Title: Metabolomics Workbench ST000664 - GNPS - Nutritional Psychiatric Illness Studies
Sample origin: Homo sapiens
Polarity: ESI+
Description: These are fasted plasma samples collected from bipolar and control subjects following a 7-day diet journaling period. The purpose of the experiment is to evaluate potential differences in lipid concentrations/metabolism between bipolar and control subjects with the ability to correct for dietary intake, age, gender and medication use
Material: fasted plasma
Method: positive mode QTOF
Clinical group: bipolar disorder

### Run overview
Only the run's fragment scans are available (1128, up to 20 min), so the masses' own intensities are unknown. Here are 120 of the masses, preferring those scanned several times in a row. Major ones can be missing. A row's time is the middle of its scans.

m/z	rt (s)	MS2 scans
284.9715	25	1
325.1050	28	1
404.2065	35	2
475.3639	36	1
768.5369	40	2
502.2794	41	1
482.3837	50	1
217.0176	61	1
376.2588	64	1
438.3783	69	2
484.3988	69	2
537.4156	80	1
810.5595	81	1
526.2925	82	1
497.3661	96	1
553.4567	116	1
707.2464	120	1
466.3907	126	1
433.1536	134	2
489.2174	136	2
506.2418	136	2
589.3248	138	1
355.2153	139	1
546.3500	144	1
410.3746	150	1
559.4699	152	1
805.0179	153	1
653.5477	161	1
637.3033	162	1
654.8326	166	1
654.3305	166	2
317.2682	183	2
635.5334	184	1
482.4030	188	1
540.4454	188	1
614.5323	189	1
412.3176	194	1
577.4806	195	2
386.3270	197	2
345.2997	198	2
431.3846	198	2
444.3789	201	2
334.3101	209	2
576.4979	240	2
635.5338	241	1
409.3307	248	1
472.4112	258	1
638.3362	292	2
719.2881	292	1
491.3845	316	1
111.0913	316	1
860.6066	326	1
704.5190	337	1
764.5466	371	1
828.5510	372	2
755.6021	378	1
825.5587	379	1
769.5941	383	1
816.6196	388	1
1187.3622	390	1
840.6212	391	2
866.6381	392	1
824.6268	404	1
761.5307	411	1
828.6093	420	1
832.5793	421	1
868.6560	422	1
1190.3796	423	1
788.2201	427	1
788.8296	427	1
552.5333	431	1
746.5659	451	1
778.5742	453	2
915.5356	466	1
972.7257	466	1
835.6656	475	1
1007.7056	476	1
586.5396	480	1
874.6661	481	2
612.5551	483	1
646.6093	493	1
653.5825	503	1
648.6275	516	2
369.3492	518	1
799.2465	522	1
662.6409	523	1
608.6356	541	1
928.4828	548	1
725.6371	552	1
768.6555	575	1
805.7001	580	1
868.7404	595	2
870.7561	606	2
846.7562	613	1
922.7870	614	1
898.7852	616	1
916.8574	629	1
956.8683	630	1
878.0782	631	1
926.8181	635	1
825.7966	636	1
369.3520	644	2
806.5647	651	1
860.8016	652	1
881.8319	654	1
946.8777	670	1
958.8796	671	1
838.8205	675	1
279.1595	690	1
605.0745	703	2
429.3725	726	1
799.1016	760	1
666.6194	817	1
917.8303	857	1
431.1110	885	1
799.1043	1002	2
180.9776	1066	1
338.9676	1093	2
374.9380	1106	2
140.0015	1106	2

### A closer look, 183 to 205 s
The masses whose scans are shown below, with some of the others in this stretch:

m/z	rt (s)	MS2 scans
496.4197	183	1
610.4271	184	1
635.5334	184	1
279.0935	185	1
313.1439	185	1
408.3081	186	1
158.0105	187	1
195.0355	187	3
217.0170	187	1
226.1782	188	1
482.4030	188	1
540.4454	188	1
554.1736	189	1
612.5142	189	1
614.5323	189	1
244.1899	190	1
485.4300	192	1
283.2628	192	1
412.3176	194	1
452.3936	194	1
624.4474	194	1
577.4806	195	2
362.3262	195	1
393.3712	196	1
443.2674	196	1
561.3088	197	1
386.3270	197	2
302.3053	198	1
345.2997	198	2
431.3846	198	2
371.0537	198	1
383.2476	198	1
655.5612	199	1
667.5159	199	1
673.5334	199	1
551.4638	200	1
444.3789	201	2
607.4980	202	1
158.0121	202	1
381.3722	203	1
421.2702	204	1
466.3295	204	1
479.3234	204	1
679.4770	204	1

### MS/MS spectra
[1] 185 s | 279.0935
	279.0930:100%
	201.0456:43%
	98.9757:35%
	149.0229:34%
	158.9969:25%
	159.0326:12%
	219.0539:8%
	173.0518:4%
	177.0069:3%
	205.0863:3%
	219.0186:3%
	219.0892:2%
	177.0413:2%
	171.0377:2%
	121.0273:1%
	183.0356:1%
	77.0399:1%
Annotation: [M+H]+ of C18H15OP: Triphenylphosphine oxide, O=P(c1ccccc1)(c1ccccc1)c1ccccc1, or an isomer much like it.

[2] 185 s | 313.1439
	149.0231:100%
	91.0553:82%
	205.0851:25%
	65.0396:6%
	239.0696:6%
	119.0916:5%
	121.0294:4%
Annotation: The ion is C19H21O4+. Estimated probability 1.00.
Peak formulas, by exact mass:
m/z 239.0696 C15H11O3+ (loss of C4H10O)
m/z 205.0851 C12H13O3+
m/z 149.0231 C8H5O3+
m/z 121.0294 C7H5O2+
m/z 91.0553 C7H7+
m/z 65.0396 C5H5+

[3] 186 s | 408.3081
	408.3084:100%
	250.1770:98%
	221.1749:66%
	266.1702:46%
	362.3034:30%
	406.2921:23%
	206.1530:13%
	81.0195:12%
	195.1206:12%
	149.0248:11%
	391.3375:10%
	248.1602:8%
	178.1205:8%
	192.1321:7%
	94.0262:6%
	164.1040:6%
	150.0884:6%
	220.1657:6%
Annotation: Tentative composition C24H42NO4+. This scan alone may not settle the call.

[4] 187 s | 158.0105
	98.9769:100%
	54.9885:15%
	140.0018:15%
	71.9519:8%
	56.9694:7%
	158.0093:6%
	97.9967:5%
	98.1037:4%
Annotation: Reads as inorganic or metal-containing ion. Estimated probability 0.80.

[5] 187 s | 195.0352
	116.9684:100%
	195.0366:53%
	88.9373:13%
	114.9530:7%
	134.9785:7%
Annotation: Reads as inorganic or metal-containing ion. Estimated probability 0.80.

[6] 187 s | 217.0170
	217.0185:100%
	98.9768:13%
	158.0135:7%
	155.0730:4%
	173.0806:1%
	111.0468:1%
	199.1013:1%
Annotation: Probably not a sample metabolite as such: iron adduct ion, FeC10H11NO+. Estimated probability 0.55.

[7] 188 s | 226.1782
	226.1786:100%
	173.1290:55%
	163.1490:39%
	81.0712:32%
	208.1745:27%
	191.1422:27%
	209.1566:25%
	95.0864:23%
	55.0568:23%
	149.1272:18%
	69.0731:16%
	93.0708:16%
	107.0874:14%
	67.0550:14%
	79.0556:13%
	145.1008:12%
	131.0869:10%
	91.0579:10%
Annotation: The ion is C13H24NO2+. This scan alone may not settle the call.

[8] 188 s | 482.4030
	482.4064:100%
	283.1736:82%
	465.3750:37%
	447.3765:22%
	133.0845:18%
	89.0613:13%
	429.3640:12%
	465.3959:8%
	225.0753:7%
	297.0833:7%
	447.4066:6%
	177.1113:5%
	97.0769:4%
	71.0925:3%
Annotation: The ion is C25H56NO7+. This scan alone may not settle the call.

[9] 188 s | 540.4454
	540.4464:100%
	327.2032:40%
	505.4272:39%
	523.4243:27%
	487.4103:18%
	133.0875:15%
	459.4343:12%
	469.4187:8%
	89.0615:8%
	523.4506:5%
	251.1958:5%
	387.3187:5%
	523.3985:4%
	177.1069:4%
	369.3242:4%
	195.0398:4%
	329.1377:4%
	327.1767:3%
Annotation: Tentative composition C28H62NO8+. This scan alone may not settle the call.

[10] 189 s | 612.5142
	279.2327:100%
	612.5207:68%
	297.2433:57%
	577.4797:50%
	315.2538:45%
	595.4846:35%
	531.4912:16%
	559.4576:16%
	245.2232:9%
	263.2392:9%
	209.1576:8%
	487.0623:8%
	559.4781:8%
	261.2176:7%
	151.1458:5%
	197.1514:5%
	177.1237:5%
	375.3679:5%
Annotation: Likely formula C36H66O6 ([M+NH4]+, ion C36H70NO6+). Estimated probability 0.92.
Chance of each structure for C36H66O6 [M+NH4]+:
O=C(O)CCCCCCCC=CCCCCCCCCOC(=O)CCCCCCCC1OC1CCCCCCCCO 0.05
CCCCCCCCC1OC1CCCCCCCC(=O)OC(CCCCCCC1OC1CCCCCCCC)C(=O)O (in silico) 0.05
not listed 0.90
Peak formulas, by exact mass:
m/z 612.5207 C36H70NO6+ (precursor)
m/z 577.4797 C36H65O5+ (loss of H2O + NH3)
m/z 315.2538 C18H35O4+
m/z 297.2433 C18H33O3+
m/z 279.2327 C18H31O2+
m/z 263.2392 C18H31O+

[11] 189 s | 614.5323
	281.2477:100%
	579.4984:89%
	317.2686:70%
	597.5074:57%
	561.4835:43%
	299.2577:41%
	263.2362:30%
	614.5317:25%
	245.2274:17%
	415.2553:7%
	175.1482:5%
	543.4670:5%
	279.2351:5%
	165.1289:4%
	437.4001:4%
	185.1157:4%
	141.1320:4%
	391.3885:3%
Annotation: Likely formula C36H68O6 ([M+NH4]+, ion C36H72NO6+). Estimated probability 0.89.
Peak formulas, by exact mass:
m/z 614.5317 C36H72NO6+ (precursor)
m/z 597.5074 C36H69O6+ (loss of NH3)
m/z 579.4984 C36H67O5+ (loss of H2O + NH3)
m/z 561.4835 C36H65O4+ (loss of 2 H2O + NH3)
m/z 317.2686 C18H37O4+
m/z 299.2577 C18H35O3+
m/z 281.2477 C18H33O2+
m/z 263.2362 C18H31O+
m/z 245.2274 C18H29+
m/z 175.1482 C13H19+
m/z 165.1289 C11H17O+

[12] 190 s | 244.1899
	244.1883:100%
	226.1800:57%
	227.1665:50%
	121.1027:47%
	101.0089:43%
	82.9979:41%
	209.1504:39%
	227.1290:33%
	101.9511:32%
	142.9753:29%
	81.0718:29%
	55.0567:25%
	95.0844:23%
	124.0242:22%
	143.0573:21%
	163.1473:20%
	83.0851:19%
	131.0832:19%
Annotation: Neutral losses: H2O to 226.1800. Low-mass fragments fit 83.0851 C6H11+. Formula: undetermined. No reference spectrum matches.

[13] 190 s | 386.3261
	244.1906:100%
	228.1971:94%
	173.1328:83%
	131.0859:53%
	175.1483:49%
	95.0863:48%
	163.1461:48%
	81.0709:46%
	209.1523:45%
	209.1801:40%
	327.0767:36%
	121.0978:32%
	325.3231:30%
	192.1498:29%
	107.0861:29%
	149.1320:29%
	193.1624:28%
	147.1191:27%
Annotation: Tentative composition C22H44NO4+. This ion alone may not settle the call. Estimated probability 0.71.
Peak formulas, by exact mass:
m/z 244.1906 C13H26NO3+
m/z 228.1971 C13H26NO2+
m/z 209.1523 C13H21O2+
m/z 175.1483 C13H19+
m/z 173.1328 C13H17+
m/z 149.1320 C11H17+
m/z 131.0859 C10H11+
m/z 107.0861 C8H11+
m/z 95.0863 C7H11+
m/z 81.0709 C6H9+

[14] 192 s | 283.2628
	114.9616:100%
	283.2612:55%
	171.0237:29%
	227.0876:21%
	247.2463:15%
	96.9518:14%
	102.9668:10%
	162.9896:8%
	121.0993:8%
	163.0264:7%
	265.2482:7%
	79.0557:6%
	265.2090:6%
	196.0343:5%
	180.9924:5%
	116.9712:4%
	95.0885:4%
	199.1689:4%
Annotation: Tentative composition C18H35O2+. This scan alone may not settle the call. Much of the strong signal is not assigned to this ion.

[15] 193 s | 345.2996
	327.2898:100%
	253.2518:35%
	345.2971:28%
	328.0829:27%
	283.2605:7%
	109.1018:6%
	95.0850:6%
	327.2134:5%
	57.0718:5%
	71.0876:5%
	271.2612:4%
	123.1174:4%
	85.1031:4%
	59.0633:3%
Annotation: A weak lead: MG 17:0, C20H40O4, [M+H]+. Estimated probability 0.61.
Peak formulas, by exact mass:
m/z 345.2971 C20H41O4+ (precursor)
m/z 327.2898 C20H39O3+ (loss of H2O)
m/z 271.2612 C17H35O2+ (loss of C3H6O2)
m/z 253.2518 C17H33O+ (loss of C3H8O3)
m/z 123.1174 C9H15+
m/z 109.1018 C8H13+
m/z 95.0850 C7H11+

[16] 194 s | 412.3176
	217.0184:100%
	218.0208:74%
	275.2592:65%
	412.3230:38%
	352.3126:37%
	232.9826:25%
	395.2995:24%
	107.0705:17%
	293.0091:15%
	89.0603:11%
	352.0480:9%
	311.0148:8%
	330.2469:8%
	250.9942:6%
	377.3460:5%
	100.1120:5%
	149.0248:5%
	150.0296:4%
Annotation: Low-mass fragments fit 107.0705 C4H11O3+, 100.1120 C6H14N+, 89.0603 C4H9O2+. Formula: undetermined. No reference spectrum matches.

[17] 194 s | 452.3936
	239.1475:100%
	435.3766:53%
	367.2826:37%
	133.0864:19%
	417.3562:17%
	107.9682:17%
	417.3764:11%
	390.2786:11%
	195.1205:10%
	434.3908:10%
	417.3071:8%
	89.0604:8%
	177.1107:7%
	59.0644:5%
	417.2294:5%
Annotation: Neutral losses: H2O + NH3 to 417.3562. Low-mass fragments fit 89.0604 C4H9O2+. Formula: undetermined. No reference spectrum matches.

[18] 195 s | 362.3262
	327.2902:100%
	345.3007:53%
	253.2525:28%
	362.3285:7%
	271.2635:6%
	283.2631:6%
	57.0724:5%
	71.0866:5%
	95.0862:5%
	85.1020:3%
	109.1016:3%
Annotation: Comes out with scan 15, and together they fit one molecule, C20H40O4, as [M+H]+ there and [M+NH4]+ here. Likely the lipid MG 17:0 (C20H40O4, [M+NH4]+). Estimated probability 0.83.
Peak formulas, by exact mass:
m/z 362.3285 C20H44NO4+ (precursor)
m/z 345.3007 C20H41O4+ (loss of NH3)
m/z 327.2902 C20H39O3+ (loss of H2O + NH3)
m/z 283.2631 C18H35O2+
m/z 271.2635 C17H35O2+ (loss of C3H9NO2)
m/z 253.2525 C17H33O+
m/z 95.0862 C7H11+
m/z 71.0866 C5H11+

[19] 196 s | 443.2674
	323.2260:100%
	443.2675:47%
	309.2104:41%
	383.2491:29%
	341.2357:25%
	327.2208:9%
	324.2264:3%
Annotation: Neutral losses: C2H4O2 to 383.2491. Tentative formulas, best first: C29H35N2O2+ 0.09. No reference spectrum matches.

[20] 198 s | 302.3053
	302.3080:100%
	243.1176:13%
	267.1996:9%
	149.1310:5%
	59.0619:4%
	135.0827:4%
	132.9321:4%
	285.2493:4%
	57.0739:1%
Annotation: Tentative composition C18H40NO2+.

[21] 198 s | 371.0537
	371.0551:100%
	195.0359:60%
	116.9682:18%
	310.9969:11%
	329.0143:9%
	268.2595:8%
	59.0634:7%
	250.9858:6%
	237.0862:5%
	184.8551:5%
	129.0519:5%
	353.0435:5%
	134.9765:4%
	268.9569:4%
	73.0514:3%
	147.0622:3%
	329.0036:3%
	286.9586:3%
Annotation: Reads as metal adduct ion. This scan alone may not settle the call. Estimated probability 0.75.

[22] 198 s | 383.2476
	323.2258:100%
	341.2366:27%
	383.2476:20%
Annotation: Neutral losses: C2H2O to 341.2366, C2H4O2 to 323.2258. Tentative formulas, best first: C19H35N4O2S+ 0.12. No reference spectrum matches.

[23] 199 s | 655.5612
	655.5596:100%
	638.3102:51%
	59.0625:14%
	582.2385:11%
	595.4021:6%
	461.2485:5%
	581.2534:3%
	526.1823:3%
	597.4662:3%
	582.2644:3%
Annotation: Tentative composition C38H75N2O6+. This ion alone may not settle the call.

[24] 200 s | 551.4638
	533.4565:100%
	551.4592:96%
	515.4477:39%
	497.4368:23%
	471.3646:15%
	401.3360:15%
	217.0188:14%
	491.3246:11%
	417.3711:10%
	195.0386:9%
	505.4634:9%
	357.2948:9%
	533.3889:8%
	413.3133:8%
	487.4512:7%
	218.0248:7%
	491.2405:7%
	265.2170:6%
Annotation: Neutral losses: H2O to 533.4565. Tentative formulas, best first: C34H63O5+ 0.84. If right, neutral C34H62O5, [M+H]+. Under C34H63O5+: fragments: 533.4565 C34H61O4+, 515.4477 C34H59O3+, 505.4634 C33H61O3+, 497.4368 C34H57O2+, 487.4512 C33H59O2+, 417.3711 C28H49O2+, 265.2170 C17H29O2+. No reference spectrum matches.

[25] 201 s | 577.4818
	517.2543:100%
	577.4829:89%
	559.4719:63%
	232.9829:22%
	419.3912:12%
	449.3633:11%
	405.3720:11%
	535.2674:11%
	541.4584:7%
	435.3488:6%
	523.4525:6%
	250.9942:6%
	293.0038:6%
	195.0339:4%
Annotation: Tentative composition C36H65O5+. This scan alone may not settle the call.

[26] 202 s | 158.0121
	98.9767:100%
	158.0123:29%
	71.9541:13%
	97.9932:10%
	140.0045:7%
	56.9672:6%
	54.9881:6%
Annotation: Reads as inorganic or metal-containing ion. Estimated probability 0.80.

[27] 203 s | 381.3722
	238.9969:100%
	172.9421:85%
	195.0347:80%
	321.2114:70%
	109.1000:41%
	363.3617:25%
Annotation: Tentative composition C25H49O2+. This scan alone may not settle the call.

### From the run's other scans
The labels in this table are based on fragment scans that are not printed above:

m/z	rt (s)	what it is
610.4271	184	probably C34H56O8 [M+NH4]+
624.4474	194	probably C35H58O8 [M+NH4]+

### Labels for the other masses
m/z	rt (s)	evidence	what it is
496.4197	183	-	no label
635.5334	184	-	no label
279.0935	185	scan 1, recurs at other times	likely Triphenylphosphine oxide or an isomer, C18H15OP [M+H]+, usually a lab contaminant (perhaps background, or a peak's tail)
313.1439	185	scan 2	C19H21O4+
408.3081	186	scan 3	tentatively C24H42NO4+
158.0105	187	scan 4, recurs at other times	probably an inorganic or metal-containing ion (perhaps background, or a peak's tail)
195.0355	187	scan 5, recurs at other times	probably an inorganic or metal-containing ion (perhaps background, or a peak's tail)
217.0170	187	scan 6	probably an iron adduct ion
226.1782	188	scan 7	probably C13H24NO2+
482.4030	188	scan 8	probably C25H56NO7+
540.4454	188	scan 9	tentatively C28H62NO8+
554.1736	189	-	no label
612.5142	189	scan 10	probably C36H66O6 [M+NH4]+
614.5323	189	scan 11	probably C36H68O6 [M+NH4]+
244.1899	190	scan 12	no label
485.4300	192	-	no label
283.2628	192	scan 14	tentatively C18H35O2+ (the spectrum may be mixed)
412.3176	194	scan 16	no label
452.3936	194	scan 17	no label
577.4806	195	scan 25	tentatively C36H65O5+
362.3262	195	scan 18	likely MG 17:0, C20H40O4 [M+NH4]+
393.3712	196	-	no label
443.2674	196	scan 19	no label
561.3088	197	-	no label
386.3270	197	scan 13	tentatively C22H44NO4+
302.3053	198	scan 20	tentatively C18H40NO2+
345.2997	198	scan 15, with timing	probably [M+H]+ of the molecule that gives 362.3262 (likely MG 17:0)
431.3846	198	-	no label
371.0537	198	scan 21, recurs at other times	probably a metal adduct ion (perhaps background, or a peak's tail)
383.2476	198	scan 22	no label
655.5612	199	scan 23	tentatively C38H75N2O6+
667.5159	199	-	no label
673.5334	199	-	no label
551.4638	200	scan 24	no label
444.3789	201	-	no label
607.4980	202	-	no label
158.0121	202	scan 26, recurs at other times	probably an inorganic or metal-containing ion (perhaps background, or a peak's tail)
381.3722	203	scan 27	tentatively C25H49O2+
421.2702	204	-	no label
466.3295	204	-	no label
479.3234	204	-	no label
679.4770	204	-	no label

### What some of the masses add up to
- At 195 s, 2 masses probably come from one molecule, likely MG 17:0 (C20H40O4): 362.3262 [M+NH4]+ and 345.2997 [M+H]+.